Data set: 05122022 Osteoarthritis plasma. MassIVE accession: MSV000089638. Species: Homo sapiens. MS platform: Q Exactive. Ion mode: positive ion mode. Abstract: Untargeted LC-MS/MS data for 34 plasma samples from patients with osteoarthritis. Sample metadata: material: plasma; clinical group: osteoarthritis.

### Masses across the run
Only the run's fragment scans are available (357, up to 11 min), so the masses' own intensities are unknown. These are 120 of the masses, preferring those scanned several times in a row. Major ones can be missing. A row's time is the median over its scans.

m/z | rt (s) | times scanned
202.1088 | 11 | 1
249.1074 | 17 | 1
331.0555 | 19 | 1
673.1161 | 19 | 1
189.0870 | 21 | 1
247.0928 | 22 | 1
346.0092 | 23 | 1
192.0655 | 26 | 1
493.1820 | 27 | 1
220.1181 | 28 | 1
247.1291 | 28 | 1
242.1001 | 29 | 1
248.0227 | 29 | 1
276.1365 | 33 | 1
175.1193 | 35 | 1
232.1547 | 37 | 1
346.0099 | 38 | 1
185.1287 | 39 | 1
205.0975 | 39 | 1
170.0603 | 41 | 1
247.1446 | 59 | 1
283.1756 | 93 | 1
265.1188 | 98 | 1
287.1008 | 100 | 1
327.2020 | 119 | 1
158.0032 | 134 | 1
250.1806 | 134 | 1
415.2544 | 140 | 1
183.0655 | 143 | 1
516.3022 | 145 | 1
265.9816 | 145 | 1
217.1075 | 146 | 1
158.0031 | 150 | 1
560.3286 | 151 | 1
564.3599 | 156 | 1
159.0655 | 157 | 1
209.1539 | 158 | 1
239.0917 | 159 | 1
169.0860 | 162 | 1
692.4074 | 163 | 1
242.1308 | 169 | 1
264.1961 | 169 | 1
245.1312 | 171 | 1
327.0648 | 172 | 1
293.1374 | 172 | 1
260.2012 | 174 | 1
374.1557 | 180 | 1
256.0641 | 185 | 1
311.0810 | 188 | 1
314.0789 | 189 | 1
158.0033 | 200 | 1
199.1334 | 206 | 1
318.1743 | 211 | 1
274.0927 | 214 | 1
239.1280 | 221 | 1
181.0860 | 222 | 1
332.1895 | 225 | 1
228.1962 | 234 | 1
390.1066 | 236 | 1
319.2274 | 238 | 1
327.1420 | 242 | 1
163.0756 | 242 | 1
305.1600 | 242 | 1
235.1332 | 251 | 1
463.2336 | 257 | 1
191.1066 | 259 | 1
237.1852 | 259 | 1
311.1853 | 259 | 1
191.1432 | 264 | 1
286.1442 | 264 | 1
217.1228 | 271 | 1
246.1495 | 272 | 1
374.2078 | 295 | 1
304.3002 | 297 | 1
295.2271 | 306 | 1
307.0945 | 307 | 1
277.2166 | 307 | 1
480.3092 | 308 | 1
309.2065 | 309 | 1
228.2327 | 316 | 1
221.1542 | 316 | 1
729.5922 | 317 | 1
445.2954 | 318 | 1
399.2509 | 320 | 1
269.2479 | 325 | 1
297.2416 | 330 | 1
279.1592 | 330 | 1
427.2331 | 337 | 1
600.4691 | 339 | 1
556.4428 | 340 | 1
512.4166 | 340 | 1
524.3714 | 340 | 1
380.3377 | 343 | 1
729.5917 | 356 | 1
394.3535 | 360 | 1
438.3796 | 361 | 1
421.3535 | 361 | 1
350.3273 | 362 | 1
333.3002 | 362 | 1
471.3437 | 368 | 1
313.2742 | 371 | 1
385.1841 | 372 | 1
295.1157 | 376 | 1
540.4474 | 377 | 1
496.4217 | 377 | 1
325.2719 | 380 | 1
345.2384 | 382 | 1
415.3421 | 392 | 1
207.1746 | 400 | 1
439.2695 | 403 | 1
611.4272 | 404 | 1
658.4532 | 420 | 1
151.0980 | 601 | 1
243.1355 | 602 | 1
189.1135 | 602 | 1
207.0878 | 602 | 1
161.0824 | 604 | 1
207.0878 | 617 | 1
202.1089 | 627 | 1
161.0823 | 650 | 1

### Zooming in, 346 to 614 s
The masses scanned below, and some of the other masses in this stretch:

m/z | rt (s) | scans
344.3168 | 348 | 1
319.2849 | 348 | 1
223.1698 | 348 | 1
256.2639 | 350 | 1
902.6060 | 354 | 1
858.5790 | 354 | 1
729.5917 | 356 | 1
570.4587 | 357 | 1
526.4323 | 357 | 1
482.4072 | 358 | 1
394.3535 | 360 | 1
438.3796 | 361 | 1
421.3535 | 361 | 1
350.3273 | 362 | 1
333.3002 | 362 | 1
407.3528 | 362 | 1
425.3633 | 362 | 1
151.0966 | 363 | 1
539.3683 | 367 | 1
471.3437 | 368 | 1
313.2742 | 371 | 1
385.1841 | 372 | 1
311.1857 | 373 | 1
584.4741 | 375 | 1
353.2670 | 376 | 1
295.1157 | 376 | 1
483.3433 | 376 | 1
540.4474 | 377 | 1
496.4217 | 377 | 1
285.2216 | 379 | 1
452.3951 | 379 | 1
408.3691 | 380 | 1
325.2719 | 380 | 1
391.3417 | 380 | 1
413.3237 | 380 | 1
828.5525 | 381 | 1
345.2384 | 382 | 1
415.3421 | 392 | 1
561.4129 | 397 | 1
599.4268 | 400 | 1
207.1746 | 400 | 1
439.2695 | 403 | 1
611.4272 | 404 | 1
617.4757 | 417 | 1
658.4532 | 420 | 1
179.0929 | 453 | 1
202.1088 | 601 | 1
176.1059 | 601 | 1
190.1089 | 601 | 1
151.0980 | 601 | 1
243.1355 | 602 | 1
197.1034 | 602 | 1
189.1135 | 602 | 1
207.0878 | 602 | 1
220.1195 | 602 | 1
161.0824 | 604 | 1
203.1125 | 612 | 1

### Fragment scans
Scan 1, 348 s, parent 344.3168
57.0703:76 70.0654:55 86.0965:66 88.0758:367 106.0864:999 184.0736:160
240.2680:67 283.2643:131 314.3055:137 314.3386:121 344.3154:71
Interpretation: Likely N,N-bis(2-hydroxyethyl)hexadecanamide, CCCCCCCCCCCCCCCC(=O)N(CCO)CCO or a close isomer (C20H41NO3, [M+H]+). Confidence 0.73.
Peaks: m/z 344.3154 precursor | m/z 314.3055 C19H40NO2+ loss of CH2O | m/z 283.2643 C18H35O2+ loss of C2H7NO | m/z 240.2680 C16H34N+ loss of C4H8O3 | m/z 106.0864 C4H12NO2+ | m/z 88.0758 C4H10NO+ | m/z 86.0965 C5H12N+ | m/z 70.0654 C4H8N+ | m/z 57.0703 C4H9+

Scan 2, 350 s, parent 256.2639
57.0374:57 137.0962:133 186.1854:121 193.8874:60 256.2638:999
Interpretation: Likely formula C16H33NO ([M+H]+, ion C16H34NO+).

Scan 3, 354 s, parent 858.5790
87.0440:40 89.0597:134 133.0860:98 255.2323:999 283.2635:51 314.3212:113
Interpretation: Low-mass fragments fit 133.0860 C6H13O3+, 89.0597 C4H9O2+. No formula scored well. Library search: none.

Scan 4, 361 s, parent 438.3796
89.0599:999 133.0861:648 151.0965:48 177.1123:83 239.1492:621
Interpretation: Likely formula C23H48O6 ([M+NH4]+, ion C23H52NO6+). Confidence 0.90. Class: Organooxygen compounds.
Ranked candidates for C23H48O6 [M+NH4]+: 2-[2-[2-[2-(2-tridecoxyethoxy)ethoxy]ethoxy]ethoxy]ethanol, CCCCCCCCCCCCCOCCOCCOCCOCCOCCO, p=20% | CCCCCCCCCCCC(C)OCCOCCOCCOCCOCCO (in silico), p=11% | something else, p=69%
Peaks: m/z 239.1492 C10H23O6+ loss of C13H29N | m/z 151.0965 C6H15O4+

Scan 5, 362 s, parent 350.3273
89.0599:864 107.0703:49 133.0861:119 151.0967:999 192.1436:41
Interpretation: Tentatively 2-[2-(2-tridecoxyethoxy)ethoxy]ethanol, CCCCCCCCCCCCCOCCOCCOCCO or a related isomer (C19H40O4, [M+NH4]+). Confidence 0.50.
Peaks: m/z 151.0967 C6H15O4+ loss of C13H29N | m/z 107.0703 C4H11O3+

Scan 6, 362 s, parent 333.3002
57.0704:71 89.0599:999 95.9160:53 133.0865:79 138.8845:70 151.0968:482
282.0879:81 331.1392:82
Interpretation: Comes out with scan 5, and together they fit one molecule, C19H40O4, as [M+NH4]+ there and [M+H]+ here. Tentatively 2-[2-(2-tridecoxyethoxy)ethoxy]ethanol, CCCCCCCCCCCCCOCCOCCOCCO or a related isomer (C19H40O4, [M+H]+). Confidence 0.68.
Peaks: m/z 151.0968 C6H15O4+ loss of C13H26 | m/z 57.0704 C4H9+

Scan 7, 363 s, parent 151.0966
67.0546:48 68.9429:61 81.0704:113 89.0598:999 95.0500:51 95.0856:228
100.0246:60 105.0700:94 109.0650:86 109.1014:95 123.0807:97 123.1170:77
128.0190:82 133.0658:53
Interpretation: Likely Triethylene glycol, OCCOCCOCCO (C6H14O4, [M+H]+). Confidence 0.77.
Ranked candidates for C6H14O4 [M+H]+: Triethylene glycol, OCCOCCOCCO, p=77% | something else, p=23%
Peaks: m/z 89.0598 C4H9O2+ (piece *CCOCCO) | m/z 67.0546 C5H7+

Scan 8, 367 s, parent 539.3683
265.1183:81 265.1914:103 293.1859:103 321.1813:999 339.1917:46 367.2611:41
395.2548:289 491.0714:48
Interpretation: Formula candidates: C29H51N2O7+ 0.10. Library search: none.

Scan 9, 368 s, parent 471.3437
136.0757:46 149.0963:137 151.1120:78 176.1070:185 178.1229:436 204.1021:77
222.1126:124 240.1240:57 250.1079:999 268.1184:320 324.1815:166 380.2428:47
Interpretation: Low-mass fragments fit 151.1120 C10H15O+, 149.0963 C10H13O+. Formula candidates: C25H47N2O6+ 0.42. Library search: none.

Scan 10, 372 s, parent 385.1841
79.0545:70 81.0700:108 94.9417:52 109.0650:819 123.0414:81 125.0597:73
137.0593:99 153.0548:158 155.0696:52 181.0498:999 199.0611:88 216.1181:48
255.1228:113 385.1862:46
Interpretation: Low-mass fragments fit 153.0548 C8H9O3+, 125.0597 C7H9O2+, 109.0650 C7H9O+, 81.0700 C6H9+, 79.0545 C6H7+. Formula candidates: C17H30NaO8+ 0.25. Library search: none.

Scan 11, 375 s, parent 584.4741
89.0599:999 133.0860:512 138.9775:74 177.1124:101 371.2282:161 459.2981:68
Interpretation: Tentatively CCCCCCCCCCCCCCOCCOCCOCCOCCOCCOCCOCCOCCO or a related isomer (C30H62O9, [M+NH4]+). Confidence 0.60. Class: Organooxygen compounds.
Peaks: m/z 371.2282 C16H35O9+ | m/z 177.1124 C8H17O4+ | m/z 133.0860 C6H13O3+ | m/z 89.0599 C4H9O2+

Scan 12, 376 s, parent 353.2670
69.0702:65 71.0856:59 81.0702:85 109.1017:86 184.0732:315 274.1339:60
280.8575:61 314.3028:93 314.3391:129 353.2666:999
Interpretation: Low-mass fragments fit 109.1017 C8H13+, 81.0702 C6H9+, 71.0856 C5H11+, 69.0702 C5H9+. No formula scored well. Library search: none.

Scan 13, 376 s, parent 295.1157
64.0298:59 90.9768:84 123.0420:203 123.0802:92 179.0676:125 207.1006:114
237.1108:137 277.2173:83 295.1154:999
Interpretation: Ion formula probably C13H20NaO6+. A better scan would help confirm this. Confidence 0.71.
Peaks: m/z 295.1154 precursor | m/z 237.1108 C11H18NaO4+ loss of C2H2O2 | m/z 179.0676 C8H12NaO3+ loss of C5H8O3 | m/z 123.0802 C8H11O+ loss of C5H9NaO5 | m/z 123.0420 C5H8NaO2+ loss of C8H12O4

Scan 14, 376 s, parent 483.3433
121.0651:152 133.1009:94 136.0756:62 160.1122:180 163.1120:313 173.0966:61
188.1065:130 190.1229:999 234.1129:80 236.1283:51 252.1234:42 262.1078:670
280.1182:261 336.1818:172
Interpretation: Low-mass fragments fit 163.1120 C11H15O+, 160.1122 C11H14N+, 136.0756 C8H10NO+, 133.1009 C10H13+, 121.0651 C8H9O+. Formula candidates: C26H47N2O6+ 0.45. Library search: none.

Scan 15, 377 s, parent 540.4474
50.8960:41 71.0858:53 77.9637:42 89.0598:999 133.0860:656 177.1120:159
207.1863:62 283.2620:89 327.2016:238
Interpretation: Tentatively CCCCCCCCCCCCCCOCCOCCOCCOCCOCCOCCOCCO or a related isomer (C28H58O8, [M+NH4]+). Confidence 0.60.
Peaks: m/z 327.2016 C14H31O8+ | m/z 71.0858 C5H11+

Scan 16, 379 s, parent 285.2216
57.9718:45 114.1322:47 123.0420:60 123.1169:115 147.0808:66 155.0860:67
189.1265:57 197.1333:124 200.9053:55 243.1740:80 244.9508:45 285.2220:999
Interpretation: [M+H]+ of C20H28O; best candidate, uncertain: 7-Dehydroabietanone, CC(C)c1ccc2c(c1)C(=O)CC1C(C)(C)CCCC21C. Confidence 0.63.
Ranked candidates for C20H28O [M+H]+: 7-Dehydroabietanone, CC(C)c1ccc2c(c1)C(=O)CC1C(C)(C)CCCC21C, p=63% | something else, p=37%
Peaks: m/z 285.2220 precursor | m/z 243.1740 C17H23O+ loss of C3H6 | m/z 197.1333 C15H17+ loss of C5H12O | m/z 155.0860 C12H11+ loss of C8H18O | m/z 147.0808 C10H11O+ loss of C10H18 | m/z 123.1169 C9H15+ loss of C11H14O

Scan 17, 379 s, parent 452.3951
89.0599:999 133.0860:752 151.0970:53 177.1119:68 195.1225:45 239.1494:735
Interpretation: Likely CCCCCCCCCCCCCCOCCOCCOCCOCCOCCO or a close isomer (C24H50O6, [M+NH4]+). Confidence 0.75. Class: Organooxygen compounds.
Peaks: m/z 239.1494 C10H23O6+ | m/z 195.1225 C8H19O5+ | m/z 151.0970 C6H15O4+

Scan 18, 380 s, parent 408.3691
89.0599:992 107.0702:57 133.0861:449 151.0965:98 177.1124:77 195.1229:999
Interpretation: Tentatively 2-[2-[2-(2-tetradecoxyethoxy)ethoxy]ethoxy]ethanol, CCCCCCCCCCCCCCOCCOCCOCCOCCO or a related isomer (C22H46O5, [M+NH4]+). Confidence 0.65.
Peaks: m/z 195.1229 C8H19O5+ | m/z 151.0965 C6H15O4+ | m/z 107.0702 C4H11O3+

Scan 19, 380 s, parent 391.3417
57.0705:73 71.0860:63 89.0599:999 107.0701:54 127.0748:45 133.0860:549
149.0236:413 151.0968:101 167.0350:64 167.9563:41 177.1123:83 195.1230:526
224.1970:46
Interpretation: Appears at about the same time as scan 18, and the two masses fit one molecule, C22H46O5, as [M+NH4]+ there and [M+H]+ here. Likely 2-[2-[2-(2-tetradecoxyethoxy)ethoxy]ethoxy]ethanol, CCCCCCCCCCCCCCOCCOCCOCCOCCO or a close isomer (C22H46O5, [M+H]+). Confidence 0.71. Class: Organooxygen compounds.
Peaks: m/z 195.1230 C8H19O5+ loss of C14H28 | m/z 151.0968 C6H15O4+ | m/z 127.0748 C7H11O2+ | m/z 107.0701 C4H11O3+ | m/z 71.0860 C5H11+ | m/z 57.0705 C4H9+

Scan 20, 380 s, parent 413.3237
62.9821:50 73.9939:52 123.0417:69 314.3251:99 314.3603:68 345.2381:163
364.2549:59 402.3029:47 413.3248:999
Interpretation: Comes out with scan 19, and the two masses fit one molecule, C22H46O5, as [M+H]+ there and [M+Na]+ here. The ion is then C22H46NaO5+.

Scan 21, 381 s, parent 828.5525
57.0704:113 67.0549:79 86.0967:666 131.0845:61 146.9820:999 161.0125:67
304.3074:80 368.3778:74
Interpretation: Likely the lipid PC 38:6 (C46H80NO8P, [M+Na]+). Confidence 0.85.
Peaks: m/z 146.9820 C2H5NaO4P+ | m/z 86.0967 C5H12N+ | m/z 67.0549 C5H7+ | m/z 57.0704 C4H9+

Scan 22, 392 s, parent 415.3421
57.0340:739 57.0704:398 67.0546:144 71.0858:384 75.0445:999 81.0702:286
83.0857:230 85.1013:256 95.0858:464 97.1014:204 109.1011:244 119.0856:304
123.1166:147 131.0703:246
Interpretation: Likely formula C24H46O5 ([M+H]+, ion C24H47O5+). Confidence 0.81.
Ranked candidates for C24H48O6 [M+H-H2O]+: 3-(2,3-Dihydroxypropoxy)-2-hydroxypropyl stearate, CCCCCCCCCCCCCCCCCC(=O)OCC(O)COCC(O)CO, p=11% | [2-(2,3-dihydroxypropoxy)-3-hydroxypropyl] octadecanoate, CCCCCCCCCCCCCCCCCC(=O)OCC(CO)OCC(O)CO, p=3% | something else, p=86%
Peaks: m/z 131.0703 C6H11O3+ | m/z 123.1166 C9H15+ | m/z 119.0856 C9H11+ | m/z 109.1011 C8H13+ | m/z 97.1014 C7H13+ | m/z 95.0858 C7H11+ | m/z 85.1013 C6H13+ | m/z 83.0857 C6H11+ | m/z 81.0702 C6H9+ | m/z 75.0445 C3H7O2+ | m/z 71.0858 C5H11+ | m/z 67.0546 C5H7+ | m/z 57.0704 C4H9+ | m/z 57.0340 C3H5O+

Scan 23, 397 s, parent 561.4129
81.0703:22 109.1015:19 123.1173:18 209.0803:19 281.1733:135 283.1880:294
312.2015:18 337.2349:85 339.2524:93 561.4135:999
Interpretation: Low-mass fragments fit 123.1173 C9H15+, 109.1015 C8H13+, 81.0703 C6H9+. No formula scored well. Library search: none.

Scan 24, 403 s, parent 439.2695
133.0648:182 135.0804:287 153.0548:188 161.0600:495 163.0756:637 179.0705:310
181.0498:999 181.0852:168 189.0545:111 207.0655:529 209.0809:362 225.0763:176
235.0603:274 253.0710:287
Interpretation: Formula candidates: C24H39O7+ 0.87. The first would be C24H38O7 as [M+H]+. Under C24H39O7+: assigned ions: 253.0710 C12H13O6+, 235.0603 C12H11O5+, 225.0763 C11H13O5+, 209.0809 C11H13O4+, 207.0655 C11H11O4+, 189.0545 C11H9O3+, 181.0852 C10H13O3+, 181.0498 C9H9O4+, 179.0705 C10H11O3+, 163.0756 C10H11O2+, 161.0600 C10H9O2+, 153.0548 C8H9O3+, 135.0804 C9H11O+, 133.0648 C9H9O+. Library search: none.

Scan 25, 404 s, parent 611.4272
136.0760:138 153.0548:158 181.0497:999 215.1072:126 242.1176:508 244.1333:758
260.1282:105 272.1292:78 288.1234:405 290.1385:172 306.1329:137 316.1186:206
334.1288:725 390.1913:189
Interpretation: Low-mass fragments fit 153.0548 C8H9O3+, 136.0760 C8H10NO+. No formula scored well. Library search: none.

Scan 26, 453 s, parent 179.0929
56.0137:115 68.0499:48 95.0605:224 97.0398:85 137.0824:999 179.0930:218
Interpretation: Likely formula C8H10N4O ([M+H]+, ion C8H11N4O+). Confidence 0.89.
Peaks: m/z 179.0930 precursor | m/z 137.0824 C6H9N4+ loss of C2H2O | m/z 97.0398 C4H5N2O+ loss of C4H6N2 | m/z 95.0605 C5H7N2+ loss of C3H4N2O | m/z 68.0499 C4H6N+ loss of C4H5N3O | m/z 56.0137 C2H2NO+ loss of C6H9N3

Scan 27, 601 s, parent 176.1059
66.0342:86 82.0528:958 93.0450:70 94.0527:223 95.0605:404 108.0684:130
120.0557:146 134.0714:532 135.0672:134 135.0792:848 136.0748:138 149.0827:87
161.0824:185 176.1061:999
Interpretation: Low-mass fragments fit 161.0824 C8H9N4+, 149.0827 C7H9N4+, 135.0672 C6H7N4+, 134.0714 C7H8N3+, 120.0557 C6H6N3+, 66.0342 C4H4N+. No formula scored well. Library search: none.

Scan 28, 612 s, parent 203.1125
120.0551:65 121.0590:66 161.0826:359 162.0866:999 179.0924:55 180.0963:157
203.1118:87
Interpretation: Ion formula C10H12N5+; adduct and structure open. The selected precursor is its M+1 isotope peak.

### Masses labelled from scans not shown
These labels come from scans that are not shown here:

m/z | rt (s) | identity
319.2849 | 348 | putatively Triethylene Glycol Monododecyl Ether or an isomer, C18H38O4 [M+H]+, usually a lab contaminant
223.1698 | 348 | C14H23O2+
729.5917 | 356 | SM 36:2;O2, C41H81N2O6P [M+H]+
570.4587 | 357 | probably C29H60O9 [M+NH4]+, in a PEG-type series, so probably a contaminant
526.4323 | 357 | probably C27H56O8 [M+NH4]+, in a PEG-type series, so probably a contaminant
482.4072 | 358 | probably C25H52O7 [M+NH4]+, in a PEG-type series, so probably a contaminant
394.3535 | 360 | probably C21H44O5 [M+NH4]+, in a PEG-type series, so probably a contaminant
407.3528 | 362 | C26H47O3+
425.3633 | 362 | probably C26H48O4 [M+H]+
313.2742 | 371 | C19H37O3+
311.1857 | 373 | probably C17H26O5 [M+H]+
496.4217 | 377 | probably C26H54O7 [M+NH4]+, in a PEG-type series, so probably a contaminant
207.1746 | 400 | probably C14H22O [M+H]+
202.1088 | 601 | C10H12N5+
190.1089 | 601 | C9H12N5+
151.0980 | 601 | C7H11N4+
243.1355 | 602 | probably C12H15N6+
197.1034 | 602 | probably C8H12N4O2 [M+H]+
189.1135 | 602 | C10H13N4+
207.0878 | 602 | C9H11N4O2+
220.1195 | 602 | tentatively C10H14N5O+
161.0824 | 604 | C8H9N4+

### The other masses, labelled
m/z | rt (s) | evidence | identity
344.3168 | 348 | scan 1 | likely N,N-bis(2-hydroxyethyl)hexadecanamide or an isomer, C20H41NO3 [M+H]+, usually a lab contaminant
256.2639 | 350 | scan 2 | probably C16H33NO [M+H]+
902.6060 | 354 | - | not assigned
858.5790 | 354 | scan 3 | not assigned
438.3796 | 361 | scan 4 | probably C23H48O6 [M+NH4]+, in a PEG-type series, so probably a contaminant
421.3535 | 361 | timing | probably [M+H]+ of the molecule that gives 438.3796 (C23H48O6), in a PEG-type series, so probably a contaminant
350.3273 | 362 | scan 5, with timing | probably [M+NH4]+ of the molecule that gives 333.3002 (tentatively 2-[2-(2-tridecoxyethoxy)ethoxy]ethanol or an isomer), usually a lab contaminant
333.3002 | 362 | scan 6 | tentatively 2-[2-(2-tridecoxyethoxy)ethoxy]ethanol or an isomer, C19H40O4 [M+H]+, usually a lab contaminant
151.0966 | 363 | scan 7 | likely Triethylene glycol, C6H14O4 [M+H]+, usually a lab contaminant
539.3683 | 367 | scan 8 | not assigned
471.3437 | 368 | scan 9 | not assigned
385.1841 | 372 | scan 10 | not assigned
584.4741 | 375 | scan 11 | tentatively CCCCCCCCCCCCCCOCCOCCOCCOCCOCCOCCOCCOCCO or an isomer, C30H62O9 [M+NH4]+, usually a lab contaminant
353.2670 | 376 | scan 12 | not assigned
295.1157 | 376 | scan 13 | tentatively C13H20NaO6+
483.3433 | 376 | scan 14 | not assigned
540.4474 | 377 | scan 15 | tentatively CCCCCCCCCCCCCCOCCOCCOCCOCCOCCOCCOCCO or an isomer, C28H58O8 [M+NH4]+, usually a lab contaminant
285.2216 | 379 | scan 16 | tentatively 7-Dehydroabietanone, C20H28O [M+H]+
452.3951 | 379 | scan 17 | likely CCCCCCCCCCCCCCOCCOCCOCCOCCOCCO or an isomer, C24H50O6 [M+NH4]+, usually a lab contaminant
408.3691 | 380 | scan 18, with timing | probably [M+NH4]+ of the molecule that gives 391.3417 (C22H46O5), usually a lab contaminant
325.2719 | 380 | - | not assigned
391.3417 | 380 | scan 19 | likely 2-[2-[2-(2-tetradecoxyethoxy)ethoxy]ethoxy]ethanol or an isomer, C22H46O5 [M+H]+, usually a lab contaminant
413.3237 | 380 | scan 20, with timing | probably [M+Na]+ of the molecule that gives 391.3417 (C22H46O5), usually a lab contaminant
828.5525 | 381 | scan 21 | likely PC 38:6, C46H80NO8P [M+Na]+
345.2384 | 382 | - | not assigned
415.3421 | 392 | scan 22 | probably C24H46O5 [M+H]+
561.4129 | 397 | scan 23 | not assigned
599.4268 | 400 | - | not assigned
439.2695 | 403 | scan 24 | not assigned
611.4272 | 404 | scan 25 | not assigned
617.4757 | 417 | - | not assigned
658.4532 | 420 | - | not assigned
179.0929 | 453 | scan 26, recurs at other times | probably C8H10N4O [M+H]+ (perhaps background, or a peak's tail)
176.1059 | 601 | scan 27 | not assigned
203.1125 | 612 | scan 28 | perhaps an isotope peak of C10H12N5+

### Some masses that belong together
- At 361 s, 2 masses probably come from one molecule, C23H48O6, in a PEG-type series, so probably a contaminant: 438.3796 [M+NH4]+ and 421.3535 [M+H]+.
- At 362 s, 2 masses probably come from one molecule, tentatively 2-[2-(2-tridecoxyethoxy)ethoxy]ethanol or an isomer (C19H40O4), usually a lab contaminant: 333.3002 [M+H]+ and 350.3273 [M+NH4]+.
- At 380 s, 3 masses probably come from one molecule, likely 2-[2-[2-(2-tetradecoxyethoxy)ethoxy]ethoxy]ethanol or an isomer (C22H46O5), usually a lab contaminant: 391.3417 [M+H]+, 413.3237 [M+Na]+ and 408.3691 [M+NH4]+.